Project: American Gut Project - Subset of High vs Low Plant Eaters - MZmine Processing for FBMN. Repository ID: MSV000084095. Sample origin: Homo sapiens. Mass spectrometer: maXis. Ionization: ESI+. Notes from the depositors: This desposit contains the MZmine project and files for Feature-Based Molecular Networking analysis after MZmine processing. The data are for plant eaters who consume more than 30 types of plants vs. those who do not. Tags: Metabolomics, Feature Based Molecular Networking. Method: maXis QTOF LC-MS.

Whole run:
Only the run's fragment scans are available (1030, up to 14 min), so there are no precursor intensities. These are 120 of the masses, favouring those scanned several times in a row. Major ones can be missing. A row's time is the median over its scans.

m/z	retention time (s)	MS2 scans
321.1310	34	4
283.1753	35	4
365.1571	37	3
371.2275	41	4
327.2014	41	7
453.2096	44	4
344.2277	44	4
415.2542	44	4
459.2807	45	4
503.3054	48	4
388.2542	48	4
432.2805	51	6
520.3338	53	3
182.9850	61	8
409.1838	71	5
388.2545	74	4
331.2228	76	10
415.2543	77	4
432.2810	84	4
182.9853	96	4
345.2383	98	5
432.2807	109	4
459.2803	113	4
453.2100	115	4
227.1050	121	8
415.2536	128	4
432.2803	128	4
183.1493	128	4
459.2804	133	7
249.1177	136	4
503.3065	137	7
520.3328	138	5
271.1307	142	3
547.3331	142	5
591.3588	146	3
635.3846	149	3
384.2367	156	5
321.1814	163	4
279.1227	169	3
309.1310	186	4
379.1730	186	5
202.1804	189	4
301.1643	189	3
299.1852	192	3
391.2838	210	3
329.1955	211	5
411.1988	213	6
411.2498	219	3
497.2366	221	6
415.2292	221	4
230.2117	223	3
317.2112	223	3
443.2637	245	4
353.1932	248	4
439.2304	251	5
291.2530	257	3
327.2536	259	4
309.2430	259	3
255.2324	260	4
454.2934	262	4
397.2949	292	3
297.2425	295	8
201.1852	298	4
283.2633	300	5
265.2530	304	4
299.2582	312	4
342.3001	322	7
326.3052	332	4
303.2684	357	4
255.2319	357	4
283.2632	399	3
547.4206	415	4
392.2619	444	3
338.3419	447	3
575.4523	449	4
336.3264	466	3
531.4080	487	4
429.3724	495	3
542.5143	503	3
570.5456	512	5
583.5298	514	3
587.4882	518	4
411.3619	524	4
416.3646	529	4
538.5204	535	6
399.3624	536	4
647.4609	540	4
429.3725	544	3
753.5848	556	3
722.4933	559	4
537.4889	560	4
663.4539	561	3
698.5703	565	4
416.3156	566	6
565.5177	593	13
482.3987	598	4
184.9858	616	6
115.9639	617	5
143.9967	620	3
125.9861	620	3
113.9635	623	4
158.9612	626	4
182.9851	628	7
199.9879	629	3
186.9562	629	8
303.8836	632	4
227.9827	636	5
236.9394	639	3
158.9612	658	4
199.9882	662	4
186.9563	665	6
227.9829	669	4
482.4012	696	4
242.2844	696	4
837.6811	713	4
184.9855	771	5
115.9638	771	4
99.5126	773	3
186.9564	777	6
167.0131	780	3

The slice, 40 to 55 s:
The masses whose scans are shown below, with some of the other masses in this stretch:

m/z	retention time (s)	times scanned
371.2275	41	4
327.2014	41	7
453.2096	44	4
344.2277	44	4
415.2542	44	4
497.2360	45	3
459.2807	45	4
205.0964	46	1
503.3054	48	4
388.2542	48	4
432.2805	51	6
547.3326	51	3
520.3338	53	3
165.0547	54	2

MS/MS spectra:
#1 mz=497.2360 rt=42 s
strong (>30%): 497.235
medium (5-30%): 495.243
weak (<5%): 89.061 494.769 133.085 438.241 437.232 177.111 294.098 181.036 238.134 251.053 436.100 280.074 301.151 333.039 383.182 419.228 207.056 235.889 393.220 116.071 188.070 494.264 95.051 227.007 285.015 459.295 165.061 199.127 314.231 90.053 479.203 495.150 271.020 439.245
Small ions: 116.071 C5H10NO2+. Formula: undetermined. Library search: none.

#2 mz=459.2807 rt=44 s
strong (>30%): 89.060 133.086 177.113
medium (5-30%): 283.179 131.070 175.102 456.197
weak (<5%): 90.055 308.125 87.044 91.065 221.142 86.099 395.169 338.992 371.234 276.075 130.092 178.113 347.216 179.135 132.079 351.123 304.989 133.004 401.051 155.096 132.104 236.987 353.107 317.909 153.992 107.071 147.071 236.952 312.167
Likely decaethylene glycol, OCCOCCOCCOCCOCCOCCOCCOCCOCCOCCO (C20H42O11, [M+H]+). This scan alone may not settle the call.
Possible structures for C20H42O11 [M+H]+ (probability):
- decaethylene glycol, OCCOCCOCCOCCOCCOCCOCCOCCOCCOCCO, p=0.75
- none of these, p=0.25
Fragment ions:
- 87.044 C4H7O2+
- 89.060 C4H9O2+ (piece *CCOCCO)
- 131.070 C6H11O3+
- 133.086 C6H13O3+ (piece *CCOCCOCCO)
- 177.113 C8H17O4+ (piece *CCOCCOCCOCCO)

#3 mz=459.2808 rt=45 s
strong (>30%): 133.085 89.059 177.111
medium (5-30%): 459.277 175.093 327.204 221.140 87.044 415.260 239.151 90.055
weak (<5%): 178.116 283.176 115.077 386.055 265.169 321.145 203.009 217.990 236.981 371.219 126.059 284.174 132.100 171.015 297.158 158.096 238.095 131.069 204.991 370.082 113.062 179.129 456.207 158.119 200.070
Likely decaethylene glycol, OCCOCCOCCOCCOCCOCCOCCOCCOCCOCCO (C20H42O11, [M+H]+). This scan alone may not settle the call.
Possible structures for C20H42O11 [M+H]+ (probability):
- decaethylene glycol, OCCOCCOCCOCCOCCOCCOCCOCCOCCOCCO, p=0.77
- none of these, p=0.23
Fragment ions:
- 87.044 C4H7O2+
- 89.059 C4H9O2+ (piece *CCOCCO)
- 133.085 C6H13O3+ (piece *CCOCCOCCO)
- 177.111 C8H17O4+ (piece *CCOCCOCCOCCO)
- 283.176 C12H27O7+ (piece *OCCOCCOCCOCCOCCOCCO)
- 459.277 C20H43O11+ precursor

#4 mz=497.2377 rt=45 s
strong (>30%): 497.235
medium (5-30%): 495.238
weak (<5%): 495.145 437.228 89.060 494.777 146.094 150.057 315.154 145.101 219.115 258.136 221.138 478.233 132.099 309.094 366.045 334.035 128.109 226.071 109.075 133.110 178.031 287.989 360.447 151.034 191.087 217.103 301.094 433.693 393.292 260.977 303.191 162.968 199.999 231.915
Elutes with scan 2, and together they fit one molecule, C20H42O11, as [M+H]+ there and [M+K]+ here. Going by this scan only: Small ions: 145.101 C11H13+, 89.060 C4H9O2+. Possible markers: 89.060 (polyethylene glycol unit). Formula: undetermined. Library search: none.

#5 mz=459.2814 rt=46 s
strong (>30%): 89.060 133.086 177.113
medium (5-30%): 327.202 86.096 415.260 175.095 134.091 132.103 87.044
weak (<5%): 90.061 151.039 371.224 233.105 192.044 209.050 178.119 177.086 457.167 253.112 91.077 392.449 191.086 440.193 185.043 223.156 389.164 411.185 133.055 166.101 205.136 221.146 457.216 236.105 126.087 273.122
Likely decaethylene glycol, OCCOCCOCCOCCOCCOCCOCCOCCOCCOCCO (C20H42O11, [M+H]+).
Possible structures for C20H42O11 [M+H]+ (probability):
- decaethylene glycol, OCCOCCOCCOCCOCCOCCOCCOCCOCCOCCO, p=0.86
- none of these, p=0.14
Fragment ions:
- 87.044 C4H7O2+
- 89.060 C4H9O2+ (piece *CCOCCO)
- 133.086 C6H13O3+ (piece *CCOCCOCCO)
- 177.113 C8H17O4+ (piece *CCOCCOCCOCCO)
- 327.202 C14H31O8+ (piece *OCCOCCOCCOCCOCCOCCOCCO)

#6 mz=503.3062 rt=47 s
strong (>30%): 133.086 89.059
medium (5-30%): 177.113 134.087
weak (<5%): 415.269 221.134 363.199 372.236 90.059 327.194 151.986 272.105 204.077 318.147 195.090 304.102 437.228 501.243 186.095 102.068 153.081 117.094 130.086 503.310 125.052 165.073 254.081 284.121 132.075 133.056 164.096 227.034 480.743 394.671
Likely undecaethylene glycol, OCCOCCOCCOCCOCCOCCOCCOCCOCCOCCOCCO (C22H46O12, [M+H]+). This scan alone may not settle the call.
Possible structures for C22H46O12 [M+H]+ (probability):
- undecaethylene glycol, OCCOCCOCCOCCOCCOCCOCCOCCOCCOCCOCCO, p=0.78
- none of these, p=0.22
Fragment ions:
- 89.059 C4H9O2+ (piece *CCOCCO)
- 133.086 C6H13O3+ (piece *CCOCCOCCO)
- 177.113 C8H17O4+ (piece *CCOCCOCCOCCO)
- 503.310 C22H47O12+ precursor

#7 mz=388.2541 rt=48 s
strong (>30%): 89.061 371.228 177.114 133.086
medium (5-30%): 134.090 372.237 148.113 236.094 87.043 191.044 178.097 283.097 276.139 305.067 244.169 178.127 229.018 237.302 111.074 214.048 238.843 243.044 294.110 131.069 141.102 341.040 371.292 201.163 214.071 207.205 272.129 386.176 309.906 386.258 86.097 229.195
Tentative composition C16H38NO9+.
Fragment ions:
- 87.043 C4H7O2+
- 89.061 C4H9O2+
- 131.069 C6H11O3+
- 133.086 C6H13O3+
- 177.114 C11H15NO+•
- 201.163 C15H21+
- 371.228 C16H35O9+ (NH3 lost)

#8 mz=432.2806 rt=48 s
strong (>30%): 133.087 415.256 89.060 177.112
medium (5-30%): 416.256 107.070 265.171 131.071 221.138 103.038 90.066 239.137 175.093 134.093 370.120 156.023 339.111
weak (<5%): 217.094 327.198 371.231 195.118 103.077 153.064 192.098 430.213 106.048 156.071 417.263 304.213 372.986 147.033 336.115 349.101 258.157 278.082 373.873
Tentative composition C18H42NO10+. This scan alone may not settle the call.

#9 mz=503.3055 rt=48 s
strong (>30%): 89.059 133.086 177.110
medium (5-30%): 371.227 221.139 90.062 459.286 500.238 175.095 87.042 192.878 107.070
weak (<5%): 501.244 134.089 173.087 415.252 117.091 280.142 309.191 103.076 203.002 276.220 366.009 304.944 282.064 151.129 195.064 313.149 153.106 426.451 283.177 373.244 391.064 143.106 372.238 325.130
Likely undecaethylene glycol, OCCOCCOCCOCCOCCOCCOCCOCCOCCOCCOCCO (C22H46O12, [M+H]+). Likely class: Organooxygen compounds. This scan alone may not settle the call.
Possible structures for C22H46O12 [M+H]+ (probability):
- undecaethylene glycol, OCCOCCOCCOCCOCCOCCOCCOCCOCCOCCOCCO, p=0.79
- none of these, p=0.21
Fragment ions:
- 89.059 C4H9O2+ (piece *CCOCCO)
- 107.070 C4H11O3+ (piece *OCCOCCO)
- 133.086 C6H13O3+ (piece *CCOCCOCCO)
- 371.227 C16H35O9+ (piece *OCCOCCOCCOCCOCCOCCOCCOCCO)

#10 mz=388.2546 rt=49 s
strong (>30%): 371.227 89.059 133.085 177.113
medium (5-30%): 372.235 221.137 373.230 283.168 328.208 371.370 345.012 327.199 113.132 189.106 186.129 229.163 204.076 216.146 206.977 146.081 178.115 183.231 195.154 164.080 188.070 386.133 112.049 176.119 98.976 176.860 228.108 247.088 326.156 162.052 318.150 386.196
Likely Octaethylene glycol, OCCOCCOCCOCCOCCOCCOCCOCCO (C16H34O9, [M+NH4]+). Likely class: Organooxygen compounds.
Possible structures for C16H34O9 [M+NH4]+ (probability):
- Octaethylene glycol, OCCOCCOCCOCCOCCOCCOCCOCCO, p=0.84
- none of these, p=0.16
Fragment ions:
- 89.059 C4H9O2+ (piece *CCOCCO)
- 113.132 C8H17+
- 177.113 C8H17O4+ (piece *CCOCCOCCOCCO)
- 228.108 C7H18NO7+ (C9H20O2 lost)
- 371.227 C16H35O9+ (NH3 lost)

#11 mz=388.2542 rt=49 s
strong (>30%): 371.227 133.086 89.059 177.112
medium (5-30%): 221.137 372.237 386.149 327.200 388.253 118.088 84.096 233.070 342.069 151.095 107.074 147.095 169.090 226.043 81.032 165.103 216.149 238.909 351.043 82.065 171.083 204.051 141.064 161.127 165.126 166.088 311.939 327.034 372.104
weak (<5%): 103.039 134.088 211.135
Likely Octaethylene glycol, OCCOCCOCCOCCOCCOCCOCCOCCO (C16H34O9, [M+NH4]+). This scan alone may not settle the call.
Possible structures for C16H34O9 [M+NH4]+ (probability):
- Octaethylene glycol, OCCOCCOCCOCCOCCOCCOCCOCCO, p=0.78
- none of these, p=0.22
Fragment ions:
- 89.059 C4H9O2+ (piece *CCOCCO)
- 103.039 C4H7O3+
- 133.086 C6H13O3+ (piece *CCOCCOCCO)
- 177.112 C8H17O4+ (piece *CCOCCOCCOCCO)
- 327.200 C14H31O8+ (piece *OCCOCCOCCOCCOCCOCCOCCO)
- 371.227 C16H35O9+ (NH3 lost)
- 388.253 C16H38NO9+ precursor

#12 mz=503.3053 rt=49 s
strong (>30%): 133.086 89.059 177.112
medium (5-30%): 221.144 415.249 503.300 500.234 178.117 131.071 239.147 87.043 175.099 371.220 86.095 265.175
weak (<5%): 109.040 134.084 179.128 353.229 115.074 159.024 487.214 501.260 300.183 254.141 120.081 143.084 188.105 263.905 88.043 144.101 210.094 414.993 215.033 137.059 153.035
Likely undecaethylene glycol, OCCOCCOCCOCCOCCOCCOCCOCCOCCOCCOCCO (C22H46O12, [M+H]+). This scan alone may not settle the call.
Possible structures for C22H46O12 [M+H]+ (probability):
- undecaethylene glycol, OCCOCCOCCOCCOCCOCCOCCOCCOCCOCCOCCO, p=0.79
- none of these, p=0.21
Fragment ions:
- 89.059 C4H9O2+ (piece *CCOCCO)
- 131.071 C6H11O3+
- 133.086 C6H13O3+ (piece *CCOCCOCCO)
- 177.112 C8H17O4+ (piece *CCOCCOCCOCCO)
- 179.128 C8H19O4+ (piece *CCOCCOCCOCCO)

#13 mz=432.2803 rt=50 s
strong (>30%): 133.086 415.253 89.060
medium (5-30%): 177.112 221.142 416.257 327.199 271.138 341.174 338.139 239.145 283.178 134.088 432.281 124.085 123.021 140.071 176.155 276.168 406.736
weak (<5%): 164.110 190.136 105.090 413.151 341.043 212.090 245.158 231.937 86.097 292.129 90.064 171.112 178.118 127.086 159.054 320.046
Likely Nonaethylene glycol, OCCOCCOCCOCCOCCOCCOCCOCCOCCO (C18H38O10, [M+NH4]+). Likely class: Organooxygen compounds.
Possible structures for C18H38O10 [M+NH4]+ (probability):
- Nonaethylene glycol, OCCOCCOCCOCCOCCOCCOCCOCCOCCO, p=0.83
- none of these, p=0.17
Fragment ions:
- 89.060 C4H9O2+ (piece *CCOCCO)
- 133.086 C6H13O3+ (piece *CCOCCOCCO)
- 177.112 C8H17O4+ (piece *CCOCCOCCOCCO)
- 221.142 C13H19NO2+•
- 271.138 C10H23O8+ (C8H19NO2 lost)
- 415.253 C18H39O10+ (NH3 lost)
- 432.281 C18H42NO10+ precursor

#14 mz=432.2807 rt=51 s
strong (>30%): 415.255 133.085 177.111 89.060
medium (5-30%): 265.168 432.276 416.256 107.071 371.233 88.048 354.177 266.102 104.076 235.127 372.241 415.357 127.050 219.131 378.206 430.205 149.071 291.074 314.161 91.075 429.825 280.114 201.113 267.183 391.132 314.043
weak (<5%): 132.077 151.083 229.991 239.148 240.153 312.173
Tentative composition C18H42NO10+. This scan alone may not settle the call.
Fragment ions:
- 89.060 C4H9O2+
- 91.075 C4H11O2+
- 133.085 C6H13O3+
- 201.113 C10H17O4+
- 239.148 C10H23O6+ (C8H19NO4 lost)
- 415.255 C18H39O10+ (NH3 lost)
- 432.276 C18H42NO10+ precursor

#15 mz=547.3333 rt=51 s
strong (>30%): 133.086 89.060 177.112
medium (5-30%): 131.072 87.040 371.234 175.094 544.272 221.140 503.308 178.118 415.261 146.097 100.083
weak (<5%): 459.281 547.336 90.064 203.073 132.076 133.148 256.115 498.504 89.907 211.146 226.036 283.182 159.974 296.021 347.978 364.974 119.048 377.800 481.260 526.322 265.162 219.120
Likely dodecaethylene glycol, OCCOCCOCCOCCOCCOCCOCCOCCOCCOCCOCCOCCO (C24H50O13, [M+H]+). Likely class: Organooxygen compounds. This scan alone may not settle the call.
Possible structures for C24H50O13 [M+H]+ (probability):
- dodecaethylene glycol, OCCOCCOCCOCCOCCOCCOCCOCCOCCOCCOCCOCCO, p=0.77
- OCCOCCOCCOCCOCCOCCCCOCCOCCOCCOCCOCCOO, p=0.04
- none of these, p=0.19
Fragment ions:
- 89.060 C4H9O2+ (piece *CCOCCO)
- 133.086 C6H13O3+ (piece *CCOCCOCCO)
- 177.112 C8H17O4+ (piece *CCOCCOCCOCCO)
- 459.281 C20H43O11+ (piece *OCCOCCOCCOCCOCCOCCOCCOCCOCCOCCO)
- 503.308 C22H47O12+ (C2H4O lost)
- 547.336 C24H51O13+ precursor

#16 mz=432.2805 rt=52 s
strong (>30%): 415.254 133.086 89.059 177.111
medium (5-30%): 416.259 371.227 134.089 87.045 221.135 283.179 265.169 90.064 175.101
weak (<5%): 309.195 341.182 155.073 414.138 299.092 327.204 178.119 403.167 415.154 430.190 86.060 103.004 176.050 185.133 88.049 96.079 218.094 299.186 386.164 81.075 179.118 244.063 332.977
Likely Nonaethylene glycol, OCCOCCOCCOCCOCCOCCOCCOCCOCCO (C18H38O10, [M+NH4]+).
Possible structures for C18H38O10 [M+NH4]+ (probability):
- Nonaethylene glycol, OCCOCCOCCOCCOCCOCCOCCOCCOCCO, p=0.84
- none of these, p=0.16
Fragment ions:
- 87.045 C4H7O2+
- 89.059 C4H9O2+ (piece *CCOCCO)
- 133.086 C6H13O3+ (piece *CCOCCOCCO)
- 371.227 C16H35O9+ (piece *OCCOCCOCCOCCOCCOCCOCCOCCO)
- 415.254 C18H39O10+ (NH3 lost)

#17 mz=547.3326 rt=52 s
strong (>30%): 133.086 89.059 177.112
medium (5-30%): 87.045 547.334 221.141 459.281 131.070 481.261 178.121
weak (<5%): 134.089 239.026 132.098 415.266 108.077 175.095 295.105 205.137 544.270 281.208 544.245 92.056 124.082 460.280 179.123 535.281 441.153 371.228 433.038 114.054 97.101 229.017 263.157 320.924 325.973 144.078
Likely dodecaethylene glycol, OCCOCCOCCOCCOCCOCCOCCOCCOCCOCCOCCOCCO (C24H50O13, [M+H]+). Likely class: Organooxygen compounds. This scan alone may not settle the call.
Possible structures for C24H50O13 [M+H]+ (probability):
- dodecaethylene glycol, OCCOCCOCCOCCOCCOCCOCCOCCOCCOCCOCCOCCO, p=0.77
- OCCOCCOCCOCCOCCOCCCCOCCOCCOCCOCCOCCOO, p=0.04
- none of these, p=0.19
Fragment ions:
- 89.059 C4H9O2+ (piece *CCOCCO)
- 131.070 C6H11O3+
- 133.086 C6H13O3+ (piece *CCOCCOCCO)
- 177.112 C8H17O4+ (piece *CCOCCOCCOCCO)
- 459.281 C20H43O11+ (piece *OCCOCCOCCOCCOCCOCCOCCOCCOCCOCCO)
- 547.334 C24H51O13+ precursor

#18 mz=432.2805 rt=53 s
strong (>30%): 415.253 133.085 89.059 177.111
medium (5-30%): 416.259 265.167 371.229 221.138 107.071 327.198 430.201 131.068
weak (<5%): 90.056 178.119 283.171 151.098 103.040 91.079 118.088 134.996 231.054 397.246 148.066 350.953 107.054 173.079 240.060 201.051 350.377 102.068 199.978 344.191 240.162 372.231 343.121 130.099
Likely Nonaethylene glycol, OCCOCCOCCOCCOCCOCCOCCOCCOCCO (C18H38O10, [M+NH4]+).
Possible structures for C18H38O10 [M+NH4]+ (probability):
- Nonaethylene glycol, OCCOCCOCCOCCOCCOCCOCCOCCOCCO, p=0.83
- none of these, p=0.17
Fragment ions:
- 89.059 C4H9O2+ (piece *CCOCCO)
- 103.040 C4H7O3+
- 107.071 C4H11O3+ (piece *OCCOCCO)
- 133.085 C6H13O3+ (piece *CCOCCOCCO)
- 177.111 C8H17O4+ (piece *CCOCCOCCOCCO)
- 221.138 C10H21O5+ (piece *CCOCCOCCOCCOCCO)
- 371.229 C16H35O9+ (piece *OCCOCCOCCOCCOCCOCCOCCOCCO)
- 415.253 C18H39O10+ (NH3 lost)

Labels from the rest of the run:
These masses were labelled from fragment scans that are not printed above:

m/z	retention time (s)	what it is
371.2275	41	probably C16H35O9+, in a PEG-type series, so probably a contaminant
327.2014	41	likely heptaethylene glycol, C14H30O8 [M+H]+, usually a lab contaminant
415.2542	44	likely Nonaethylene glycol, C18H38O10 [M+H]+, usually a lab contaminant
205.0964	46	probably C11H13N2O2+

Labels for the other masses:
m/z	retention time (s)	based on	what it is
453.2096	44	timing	probably [M+K]+ of the molecule that gives 415.2542 (likely Nonaethylene glycol), usually a lab contaminant
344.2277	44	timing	probably [M+NH4]+ of the molecule that gives 327.2014 (likely heptaethylene glycol), usually a lab contaminant
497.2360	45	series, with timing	probably [M+K]+ of the molecule that gives 459.2807 (likely decaethylene glycol), usually a lab contaminant
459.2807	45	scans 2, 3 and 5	likely decaethylene glycol, C20H42O11 [M+H]+, usually a lab contaminant
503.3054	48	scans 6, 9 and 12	likely undecaethylene glycol, C22H46O12 [M+H]+, usually a lab contaminant
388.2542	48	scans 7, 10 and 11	likely Octaethylene glycol, C16H34O9 [M+NH4]+, usually a lab contaminant
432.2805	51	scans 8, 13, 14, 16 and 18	likely Nonaethylene glycol, C18H38O10 [M+NH4]+, usually a lab contaminant
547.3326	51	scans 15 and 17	likely dodecaethylene glycol, C24H50O13 [M+H]+, usually a lab contaminant
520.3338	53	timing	probably [M+NH4]+ of the molecule that gives 503.3054 (likely undecaethylene glycol), usually a lab contaminant
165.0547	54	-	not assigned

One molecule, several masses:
- At 41 s, 2 masses probably come from one molecule, likely heptaethylene glycol (C14H30O8), usually a lab contaminant: 327.2014 [M+H]+ and 344.2277 [M+NH4]+.
- At 44 s, 2 masses probably come from one molecule, likely Nonaethylene glycol (C18H38O10), usually a lab contaminant: 415.2542 [M+H]+ and 453.2096 [M+K]+.
- At 45 s, 2 masses probably come from one molecule, likely decaethylene glycol (C20H42O11), usually a lab contaminant: 459.2807 [M+H]+ and 497.2360 [M+K]+.
- At 48 s, 2 masses probably come from one molecule, likely undecaethylene glycol (C22H46O12), usually a lab contaminant: 503.3054 [M+H]+ and 520.3338 [M+NH4]+.